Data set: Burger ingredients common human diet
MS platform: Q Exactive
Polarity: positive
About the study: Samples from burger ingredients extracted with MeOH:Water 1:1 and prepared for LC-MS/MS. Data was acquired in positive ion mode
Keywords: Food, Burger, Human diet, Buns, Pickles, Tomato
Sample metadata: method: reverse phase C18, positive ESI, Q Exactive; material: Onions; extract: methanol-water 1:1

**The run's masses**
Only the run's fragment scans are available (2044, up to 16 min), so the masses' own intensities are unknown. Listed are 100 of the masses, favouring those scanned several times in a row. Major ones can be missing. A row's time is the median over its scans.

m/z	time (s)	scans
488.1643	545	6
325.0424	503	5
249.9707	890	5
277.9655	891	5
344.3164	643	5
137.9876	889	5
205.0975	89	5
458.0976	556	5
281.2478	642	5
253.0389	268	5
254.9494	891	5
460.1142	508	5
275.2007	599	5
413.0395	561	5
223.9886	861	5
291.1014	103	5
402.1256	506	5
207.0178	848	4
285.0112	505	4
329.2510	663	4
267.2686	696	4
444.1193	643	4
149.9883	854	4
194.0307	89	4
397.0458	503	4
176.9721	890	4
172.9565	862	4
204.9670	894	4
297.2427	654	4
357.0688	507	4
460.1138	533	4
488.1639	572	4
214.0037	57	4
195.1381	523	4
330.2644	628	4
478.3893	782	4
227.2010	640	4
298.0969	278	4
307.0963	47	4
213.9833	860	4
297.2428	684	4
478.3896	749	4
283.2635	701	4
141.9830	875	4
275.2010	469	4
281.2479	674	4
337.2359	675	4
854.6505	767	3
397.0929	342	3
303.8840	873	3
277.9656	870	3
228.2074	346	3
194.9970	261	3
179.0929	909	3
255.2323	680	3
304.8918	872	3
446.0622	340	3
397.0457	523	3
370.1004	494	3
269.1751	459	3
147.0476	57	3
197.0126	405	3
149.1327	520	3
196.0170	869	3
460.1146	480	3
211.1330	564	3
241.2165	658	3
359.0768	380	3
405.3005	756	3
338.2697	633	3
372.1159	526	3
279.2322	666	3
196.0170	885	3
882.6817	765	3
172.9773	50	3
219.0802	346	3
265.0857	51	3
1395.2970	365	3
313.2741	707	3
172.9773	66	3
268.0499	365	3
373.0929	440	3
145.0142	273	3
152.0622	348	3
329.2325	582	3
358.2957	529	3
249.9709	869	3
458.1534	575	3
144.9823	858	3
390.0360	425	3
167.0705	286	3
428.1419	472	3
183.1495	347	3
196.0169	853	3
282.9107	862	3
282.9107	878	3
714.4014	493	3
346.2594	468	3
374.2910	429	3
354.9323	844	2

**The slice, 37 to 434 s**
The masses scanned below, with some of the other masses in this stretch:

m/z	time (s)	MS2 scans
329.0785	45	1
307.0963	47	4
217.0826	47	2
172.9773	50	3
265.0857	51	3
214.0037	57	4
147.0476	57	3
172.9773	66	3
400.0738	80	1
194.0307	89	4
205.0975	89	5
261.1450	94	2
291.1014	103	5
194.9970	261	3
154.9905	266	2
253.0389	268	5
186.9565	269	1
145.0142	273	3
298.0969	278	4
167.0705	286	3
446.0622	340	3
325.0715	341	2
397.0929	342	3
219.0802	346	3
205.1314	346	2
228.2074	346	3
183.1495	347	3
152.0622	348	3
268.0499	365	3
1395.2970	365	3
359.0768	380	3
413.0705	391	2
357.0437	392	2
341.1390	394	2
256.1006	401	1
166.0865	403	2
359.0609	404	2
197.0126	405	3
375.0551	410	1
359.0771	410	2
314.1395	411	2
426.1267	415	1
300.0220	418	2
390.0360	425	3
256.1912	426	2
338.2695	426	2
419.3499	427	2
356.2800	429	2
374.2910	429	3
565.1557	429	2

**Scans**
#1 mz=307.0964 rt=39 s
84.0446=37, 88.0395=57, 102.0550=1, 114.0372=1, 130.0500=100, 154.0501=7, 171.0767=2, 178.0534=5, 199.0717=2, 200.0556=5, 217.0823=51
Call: [M+H]+ of C11H18N2O6S; best candidate, uncertain: Glutamyl-S-(C3H5)-Cysteine sulfoxide, CC=C[S+]([O-])CC(NC(=O)CCC(N)C(=O)O)C(=O)O. Confidence 0.60.
Fragment ions: 84.0446 C4H6NO+; 88.0395 C3H6NO2+; 130.0500 C5H8NO3+; 154.0501 C7H8NO3+; 178.0534 C6H12NO3S+; 200.0556 C8H10NO5+; 217.0823 C8H13N2O5+
Chance of each structure for C11H18N2O6S [M+H]+: Glutamyl-S-(C3H5)-Cysteine sulfoxide, CC=C[S+]([O-])CC(NC(=O)CCC(N)C(=O)O)C(=O)O, p=60%; none of these, p=40%

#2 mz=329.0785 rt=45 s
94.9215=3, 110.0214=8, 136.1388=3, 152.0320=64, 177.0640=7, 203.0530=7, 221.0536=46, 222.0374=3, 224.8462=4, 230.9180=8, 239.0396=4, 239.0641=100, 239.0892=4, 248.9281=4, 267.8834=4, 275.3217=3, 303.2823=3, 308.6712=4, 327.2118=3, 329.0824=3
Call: Appears at about the same time as scan 1, and together they fit one molecule, C11H18N2O6S, as [M+H]+ there and [M+Na]+ here. [M+Na]+ of C11H18N2O6S; best candidate, uncertain: Glutamyl-S-(C3H5)-Cysteine sulfoxide, CC=C[S+]([O-])CC(NC(=O)CCC(N)C(=O)O)C(=O)O. Confidence 0.56. Class: Carboxylic acids and derivatives. Another ion of the same compound would help confirm this.
Fragment ions: 110.0214 C3H5NNaO2+; 152.0320 C5H7NNaO3+; 177.0640 C7H10N2NaO2+; 203.0530 C6H12NaO6+; 221.0536 C8H10N2NaO4+; 239.0641 C8H12N2NaO5+

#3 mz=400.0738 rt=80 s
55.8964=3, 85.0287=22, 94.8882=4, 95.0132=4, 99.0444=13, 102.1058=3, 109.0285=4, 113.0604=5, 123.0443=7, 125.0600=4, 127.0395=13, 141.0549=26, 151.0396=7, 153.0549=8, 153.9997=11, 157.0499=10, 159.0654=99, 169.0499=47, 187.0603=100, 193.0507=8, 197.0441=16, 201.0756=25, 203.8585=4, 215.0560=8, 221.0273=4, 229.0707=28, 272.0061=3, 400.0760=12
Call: Fragments with one fitting formula: 169.0499 C8H9O4+, 159.0654 C7H11O4+, 157.0499 C7H9O4+, 153.0549 C8H9O3+, 141.0549 C7H9O3+, 127.0395 C6H7O3+, 123.0443 C7H7O2+, 99.0444 C5H7O2+, 85.0287 C4H5O2+. Ranked ion formulas (unconfirmed): C13H22NO9S2+ 0.11.

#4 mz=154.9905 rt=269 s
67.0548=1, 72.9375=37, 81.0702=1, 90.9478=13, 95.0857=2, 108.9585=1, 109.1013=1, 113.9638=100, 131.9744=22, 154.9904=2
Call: Likely inorganic or metal-containing ion. Confidence 0.80.

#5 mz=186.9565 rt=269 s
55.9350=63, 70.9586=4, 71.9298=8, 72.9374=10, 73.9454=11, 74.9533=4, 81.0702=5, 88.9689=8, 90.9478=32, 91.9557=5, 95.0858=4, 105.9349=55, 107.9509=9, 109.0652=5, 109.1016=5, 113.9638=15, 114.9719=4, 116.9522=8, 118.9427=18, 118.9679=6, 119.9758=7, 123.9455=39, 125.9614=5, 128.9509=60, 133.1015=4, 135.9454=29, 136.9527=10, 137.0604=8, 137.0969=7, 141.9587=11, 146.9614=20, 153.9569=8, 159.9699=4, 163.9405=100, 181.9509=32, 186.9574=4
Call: Likely inorganic or metal-containing ion. Confidence 0.80.

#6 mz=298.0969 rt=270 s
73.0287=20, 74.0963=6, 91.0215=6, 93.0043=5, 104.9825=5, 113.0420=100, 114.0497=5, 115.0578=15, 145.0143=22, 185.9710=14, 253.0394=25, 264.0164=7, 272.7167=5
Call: Losses from the precursor: C2H7N to 253.0394. Fragments with one fitting formula: 74.0963 C4H12N+, 73.0287 C3H5O2+.

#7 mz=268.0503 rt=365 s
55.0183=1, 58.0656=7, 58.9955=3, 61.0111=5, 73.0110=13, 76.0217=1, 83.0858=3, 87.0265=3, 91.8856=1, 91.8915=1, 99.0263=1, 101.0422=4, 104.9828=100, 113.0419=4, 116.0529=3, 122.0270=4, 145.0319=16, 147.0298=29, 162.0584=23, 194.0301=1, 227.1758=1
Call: C9H18NO2S3+; most likely C9H17NO2S3 as [M+H]+. No structure assigned. Confidence 0.93.
Fragment ions: 58.0656 C3H8N+; 61.0111 C2H5S+; 73.0110 C3H5S+; 104.9828 C3H5S2+; 145.0319 C6H9O2S+; 147.0298 C6H11S2+; 162.0584 C6H12NO2S+
Chance of each structure for C9H17NO2S3 [M+H]+: C=CCSSC(CC)SCC(N)C(=O)O (in silico), p=17%; none of these, p=83%

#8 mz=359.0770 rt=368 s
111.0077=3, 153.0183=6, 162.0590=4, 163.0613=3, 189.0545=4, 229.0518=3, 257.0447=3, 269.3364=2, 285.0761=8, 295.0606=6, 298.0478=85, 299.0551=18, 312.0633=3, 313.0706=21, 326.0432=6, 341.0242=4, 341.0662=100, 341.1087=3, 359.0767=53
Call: C18H15O8+; most likely C18H14O8 as [M+H]+. No structure assigned. Confidence 0.93.
Fragment ions: 153.0183 C7H5O4+; 285.0761 C16H13O5+; 295.0606 C17H11O5+; 298.0478 C16H10O6+•; 299.0551 C16H11O6+; 313.0706 C17H13O6+; 341.0662 C18H13O7+; 359.0767 C18H15O8+ (precursor)

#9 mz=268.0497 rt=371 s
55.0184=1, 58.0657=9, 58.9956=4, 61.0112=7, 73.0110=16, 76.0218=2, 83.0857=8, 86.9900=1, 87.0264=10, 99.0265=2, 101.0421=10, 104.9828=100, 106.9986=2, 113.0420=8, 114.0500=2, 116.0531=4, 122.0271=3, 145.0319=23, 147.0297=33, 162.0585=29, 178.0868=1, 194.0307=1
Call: C9H18NO2S3+; most likely C9H17NO2S3 as [M+H]+. No structure assigned. Confidence 0.93. Class: Carboxylic acids and derivatives.
Fragment ions: 58.0657 C3H8N+; 61.0112 C2H5S+; 73.0110 C3H5S+; 83.0857 C6H11+; 87.0264 C4H7S+; 101.0421 C5H9S+; 104.9828 C3H5S2+; 113.0420 C6H9S+; 116.0531 C5H10NS+; 145.0319 C6H9O2S+; 147.0297 C6H11S2+; 162.0585 C6H12NO2S+
Chance of each structure for C9H17NO2S3 [M+H]+: C=CCSSC(CC)SCC(N)C(=O)O (in silico), p=17%; none of these, p=83%

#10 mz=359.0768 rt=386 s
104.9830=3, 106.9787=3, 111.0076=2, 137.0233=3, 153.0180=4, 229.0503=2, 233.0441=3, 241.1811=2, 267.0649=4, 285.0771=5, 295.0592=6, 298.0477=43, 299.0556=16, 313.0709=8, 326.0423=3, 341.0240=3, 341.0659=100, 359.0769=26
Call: C18H15O8+; most likely C18H14O8 as [M+H]+. No structure assigned. Confidence 0.93.
Fragment ions: 267.0649 C16H11O4+; 298.0477 C16H10O6+•; 299.0556 C16H11O6+; 313.0709 C17H13O6+; 341.0659 C18H13O7+; 359.0769 C18H15O8+ (precursor)

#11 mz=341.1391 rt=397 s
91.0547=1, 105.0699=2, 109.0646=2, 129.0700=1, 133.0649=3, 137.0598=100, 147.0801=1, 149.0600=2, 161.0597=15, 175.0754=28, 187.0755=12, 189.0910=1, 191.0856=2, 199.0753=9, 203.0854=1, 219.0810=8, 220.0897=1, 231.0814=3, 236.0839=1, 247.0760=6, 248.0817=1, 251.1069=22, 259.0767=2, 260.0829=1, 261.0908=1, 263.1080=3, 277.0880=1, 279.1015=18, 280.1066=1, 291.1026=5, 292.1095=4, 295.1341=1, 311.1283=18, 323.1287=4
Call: The ion is C20H21O5+. Confidence 1.00.
Fragment ions: 137.0598 C8H9O2+; 161.0597 C10H9O2+; 175.0754 C11H11O2+; 187.0755 C12H11O2+; 199.0753 C13H11O2+; 219.0810 C16H11O+; 247.0760 C17H11O2+; 251.1069 C17H15O2+; 279.1015 C18H15O3+; 291.1026 C19H15O3+; 311.1283 C19H19O4+

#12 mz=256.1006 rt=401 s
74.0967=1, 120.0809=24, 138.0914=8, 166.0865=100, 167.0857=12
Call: Ranked ion formulas (unconfirmed): C12H18NO3S+ 0.80. The first would be C12H17NO3S as [M+H]+. Under C12H18NO3S+: assigned ions: 166.0865 C9H12NO2+, 138.0914 C8H12NO+, 120.0809 C8H10N+.

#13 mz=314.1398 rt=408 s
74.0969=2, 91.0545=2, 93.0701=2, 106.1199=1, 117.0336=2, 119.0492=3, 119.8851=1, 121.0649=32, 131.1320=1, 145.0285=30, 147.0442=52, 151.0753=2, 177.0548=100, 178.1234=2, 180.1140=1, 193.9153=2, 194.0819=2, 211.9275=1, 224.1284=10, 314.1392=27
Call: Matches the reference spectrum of feruloyltyramine. Formula C18H19NO4, ion [M+H]+, structure c1(OC)cc(C=CC(=O)NCCc2ccc(O)cc2)ccc1O.
Fragment ions: 91.0545 C7H7+ benzyl/tropylium; 93.0701 C7H9+; 117.0336 C8H5O+; 121.0649 C8H9O+ (*CCc1ccc(O)cc1); 145.0285 C9H5O2+; 147.0442 C9H7O2+ coumaroyl acylium; 177.0548 C10H9O3+ feruloyl acylium; 194.0819 C10H12NO3+ (*NC(=O)C=Cc1ccc(O)c(OC)c1); 314.1392 C18H20NO4+ (precursor)

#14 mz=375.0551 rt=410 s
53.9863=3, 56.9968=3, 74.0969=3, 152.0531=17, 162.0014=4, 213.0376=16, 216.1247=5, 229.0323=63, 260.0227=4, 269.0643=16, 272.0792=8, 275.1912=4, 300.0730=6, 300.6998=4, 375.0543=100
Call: Fragments with one fitting formula: 74.0969 C4H12N+, 56.9968 C2HO2+.

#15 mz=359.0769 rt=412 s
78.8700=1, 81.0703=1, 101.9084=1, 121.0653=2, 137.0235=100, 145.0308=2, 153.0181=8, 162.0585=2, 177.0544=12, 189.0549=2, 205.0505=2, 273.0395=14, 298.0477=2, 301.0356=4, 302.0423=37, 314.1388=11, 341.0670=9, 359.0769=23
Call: C18H15O8+; most likely C18H14O8 as [M+H]+. No structure assigned. Confidence 0.93.
Fragment ions: 137.0235 C7H5O3+; 153.0181 C7H5O4+; 177.0544 C10H9O3+; 273.0395 C14H9O6+; 301.0356 C15H9O7+; 302.0423 C15H10O7+•; 341.0670 C18H13O7+; 359.0769 C18H15O8+ (precursor)

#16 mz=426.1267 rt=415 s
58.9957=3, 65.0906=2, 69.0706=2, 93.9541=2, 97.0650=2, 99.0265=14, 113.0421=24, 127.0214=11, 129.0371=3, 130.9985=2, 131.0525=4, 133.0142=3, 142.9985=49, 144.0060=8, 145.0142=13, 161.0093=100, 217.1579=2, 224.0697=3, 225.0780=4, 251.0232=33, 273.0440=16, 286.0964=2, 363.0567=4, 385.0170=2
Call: Unknown.

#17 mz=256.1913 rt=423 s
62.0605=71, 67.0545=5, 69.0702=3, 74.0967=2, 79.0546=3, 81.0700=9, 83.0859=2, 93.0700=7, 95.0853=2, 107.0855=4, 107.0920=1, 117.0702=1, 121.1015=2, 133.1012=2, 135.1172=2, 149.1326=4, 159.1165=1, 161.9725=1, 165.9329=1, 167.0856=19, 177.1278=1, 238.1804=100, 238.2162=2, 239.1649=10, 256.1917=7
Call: The ion is C14H26NO3+. Confidence 0.99.
Fragment ions: 62.0605 C2H8NO+; 67.0545 C5H7+; 81.0700 C6H9+; 93.0700 C7H9+; 107.0855 C8H11+; 149.1326 C11H17+; 238.1804 C14H24NO2+; 239.1649 C14H23O3+; 256.1917 C14H26NO3+ (precursor)

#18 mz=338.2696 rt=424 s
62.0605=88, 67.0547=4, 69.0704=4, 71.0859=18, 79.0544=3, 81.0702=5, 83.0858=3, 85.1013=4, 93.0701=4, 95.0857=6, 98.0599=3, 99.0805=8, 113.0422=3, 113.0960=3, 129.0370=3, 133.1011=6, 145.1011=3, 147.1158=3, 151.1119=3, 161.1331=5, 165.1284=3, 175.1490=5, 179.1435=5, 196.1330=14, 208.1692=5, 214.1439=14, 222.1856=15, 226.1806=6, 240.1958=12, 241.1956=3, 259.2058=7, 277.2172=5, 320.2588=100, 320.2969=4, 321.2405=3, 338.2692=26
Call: The ion is C20H36NO3+. Confidence 1.00.
Fragment ions: 62.0605 C2H8NO+; 67.0547 C5H7+; 71.0859 C5H11+; 81.0702 C6H9+; 95.0857 C7H11+; 99.0805 C6H11O+; 133.1011 C10H13+; 161.1331 C12H17+; 175.1490 C13H19+; 179.1435 C12H19O+; 196.1330 C11H18NO2+; 208.1692 C13H22NO+; 214.1439 C11H20NO3+; 222.1856 C14H24NO+; 226.1806 C13H24NO2+; 240.1958 C14H26NO2+; 259.2058 C18H27O+; 277.2172 C18H29O2+; 320.2588 C20H34NO2+; 338.2692 C20H36NO3+ (precursor)

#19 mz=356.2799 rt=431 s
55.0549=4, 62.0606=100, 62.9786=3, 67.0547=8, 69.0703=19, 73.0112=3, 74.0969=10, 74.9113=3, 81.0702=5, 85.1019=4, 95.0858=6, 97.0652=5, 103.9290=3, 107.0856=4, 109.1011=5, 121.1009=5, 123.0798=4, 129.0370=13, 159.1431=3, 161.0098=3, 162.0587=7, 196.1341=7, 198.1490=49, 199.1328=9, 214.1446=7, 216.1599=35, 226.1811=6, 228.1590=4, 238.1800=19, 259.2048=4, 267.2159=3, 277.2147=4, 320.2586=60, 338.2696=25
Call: C20H38NO4+; most likely C20H37NO4 as [M+H]+. No structure assigned. Confidence 0.89.
Fragment ions: 55.0549 C4H7+; 62.0606 C2H8NO+; 67.0547 C5H7+; 69.0703 C5H9+; 74.0969 C4H12N+; 81.0702 C6H9+; 85.1019 C6H13+; 95.0858 C7H11+; 97.0652 C6H9O+; 107.0856 C8H11+; 109.1011 C8H13+; 121.1009 C9H13+; 196.1341 C11H18NO2+; 198.1490 C11H20NO2+; 199.1328 C11H19O3+; 214.1446 C11H20NO3+; 216.1599 C11H22NO3+; 226.1811 C13H24NO2+; 228.1590 C12H22NO3+; 238.1800 C14H24NO2+; 320.2586 C20H34NO2+; 338.2696 C20H36NO3+

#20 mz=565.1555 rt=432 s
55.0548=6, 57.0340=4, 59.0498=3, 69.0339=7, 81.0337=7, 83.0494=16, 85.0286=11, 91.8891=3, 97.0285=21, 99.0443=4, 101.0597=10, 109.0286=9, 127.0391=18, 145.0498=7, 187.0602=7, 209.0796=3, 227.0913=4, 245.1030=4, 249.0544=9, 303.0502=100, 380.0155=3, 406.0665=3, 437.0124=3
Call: C26H29O14+; most likely C26H28O14 as [M+H]+. No structure assigned. Confidence 0.99.
Fragment ions: 55.0548 C4H7+; 69.0339 C4H5O+; 81.0337 C5H5O+; 83.0494 C5H7O+; 85.0286 C4H5O2+; 97.0285 C5H5O2+; 99.0443 C5H7O2+; 101.0597 C5H9O2+; 109.0286 C6H5O2+; 127.0391 C6H7O3+; 145.0498 C6H9O4+; 187.0602 C8H11O5+; 227.0913 C11H15O5+; 249.0544 C16H9O3+; 303.0502 C15H11O7+
Chance of each structure for C26H28O14 [M+H]+: CC(C)(O)CC(=O)OCC1OC(Oc2c(-c3ccc(O)c(O)c3)oc3cc(O)cc(O)c3c2=O)C(O)C(O)C1O (in silico), p=17%; none of these, p=83%

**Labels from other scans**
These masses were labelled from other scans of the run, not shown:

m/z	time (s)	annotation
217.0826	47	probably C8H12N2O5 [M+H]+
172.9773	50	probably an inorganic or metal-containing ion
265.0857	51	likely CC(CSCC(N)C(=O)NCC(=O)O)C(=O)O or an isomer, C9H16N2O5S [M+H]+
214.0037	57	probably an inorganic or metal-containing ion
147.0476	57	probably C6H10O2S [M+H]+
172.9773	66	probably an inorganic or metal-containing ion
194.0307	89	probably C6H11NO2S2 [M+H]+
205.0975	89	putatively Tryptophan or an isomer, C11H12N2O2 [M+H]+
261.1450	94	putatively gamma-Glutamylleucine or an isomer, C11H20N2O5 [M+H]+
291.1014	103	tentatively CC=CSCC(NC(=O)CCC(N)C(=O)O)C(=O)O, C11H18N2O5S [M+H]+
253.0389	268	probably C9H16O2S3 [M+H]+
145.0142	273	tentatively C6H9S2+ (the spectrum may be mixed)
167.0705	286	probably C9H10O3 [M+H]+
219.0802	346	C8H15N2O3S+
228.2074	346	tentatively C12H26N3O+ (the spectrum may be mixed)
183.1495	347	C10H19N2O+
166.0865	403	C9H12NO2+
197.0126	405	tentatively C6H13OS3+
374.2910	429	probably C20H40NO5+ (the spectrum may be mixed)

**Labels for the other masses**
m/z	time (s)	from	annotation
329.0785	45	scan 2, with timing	probably [M+Na]+ of the molecule that gives 307.0963 (tentatively Glutamyl-S-(C3H5)-Cysteine sulfoxide)
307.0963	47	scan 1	tentatively Glutamyl-S-(C3H5)-Cysteine sulfoxide, C11H18N2O6S [M+H]+
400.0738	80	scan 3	no label
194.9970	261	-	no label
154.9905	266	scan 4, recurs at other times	probably an inorganic or metal-containing ion (perhaps background, or a peak's tail)
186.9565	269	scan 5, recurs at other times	probably an inorganic or metal-containing ion (perhaps background, or a peak's tail)
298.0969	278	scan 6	no label
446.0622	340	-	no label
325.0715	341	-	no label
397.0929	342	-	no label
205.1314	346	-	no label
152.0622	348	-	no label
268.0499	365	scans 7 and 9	probably C9H17NO2S3 [M+H]+
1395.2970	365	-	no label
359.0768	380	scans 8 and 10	probably C18H14O8 [M+H]+
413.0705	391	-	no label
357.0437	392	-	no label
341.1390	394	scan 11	C20H21O5+
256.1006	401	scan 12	no label
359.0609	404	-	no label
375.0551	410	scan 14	no label
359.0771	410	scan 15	probably C18H14O8 [M+H]+
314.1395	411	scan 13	putatively feruloyltyramine, C18H19NO4 [M+H]+
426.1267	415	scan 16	no label
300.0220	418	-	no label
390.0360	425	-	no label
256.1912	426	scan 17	C14H26NO3+
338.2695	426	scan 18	C20H36NO3+
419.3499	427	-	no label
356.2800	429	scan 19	probably C20H37NO4 [M+H]+
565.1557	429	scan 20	probably C26H28O14 [M+H]+

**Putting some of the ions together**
- At 47 s, 2 masses probably come from one molecule, tentatively Glutamyl-S-(C3H5)-Cysteine sulfoxide (C11H18N2O6S): 307.0963 [M+H]+ and 329.0785 [M+Na]+.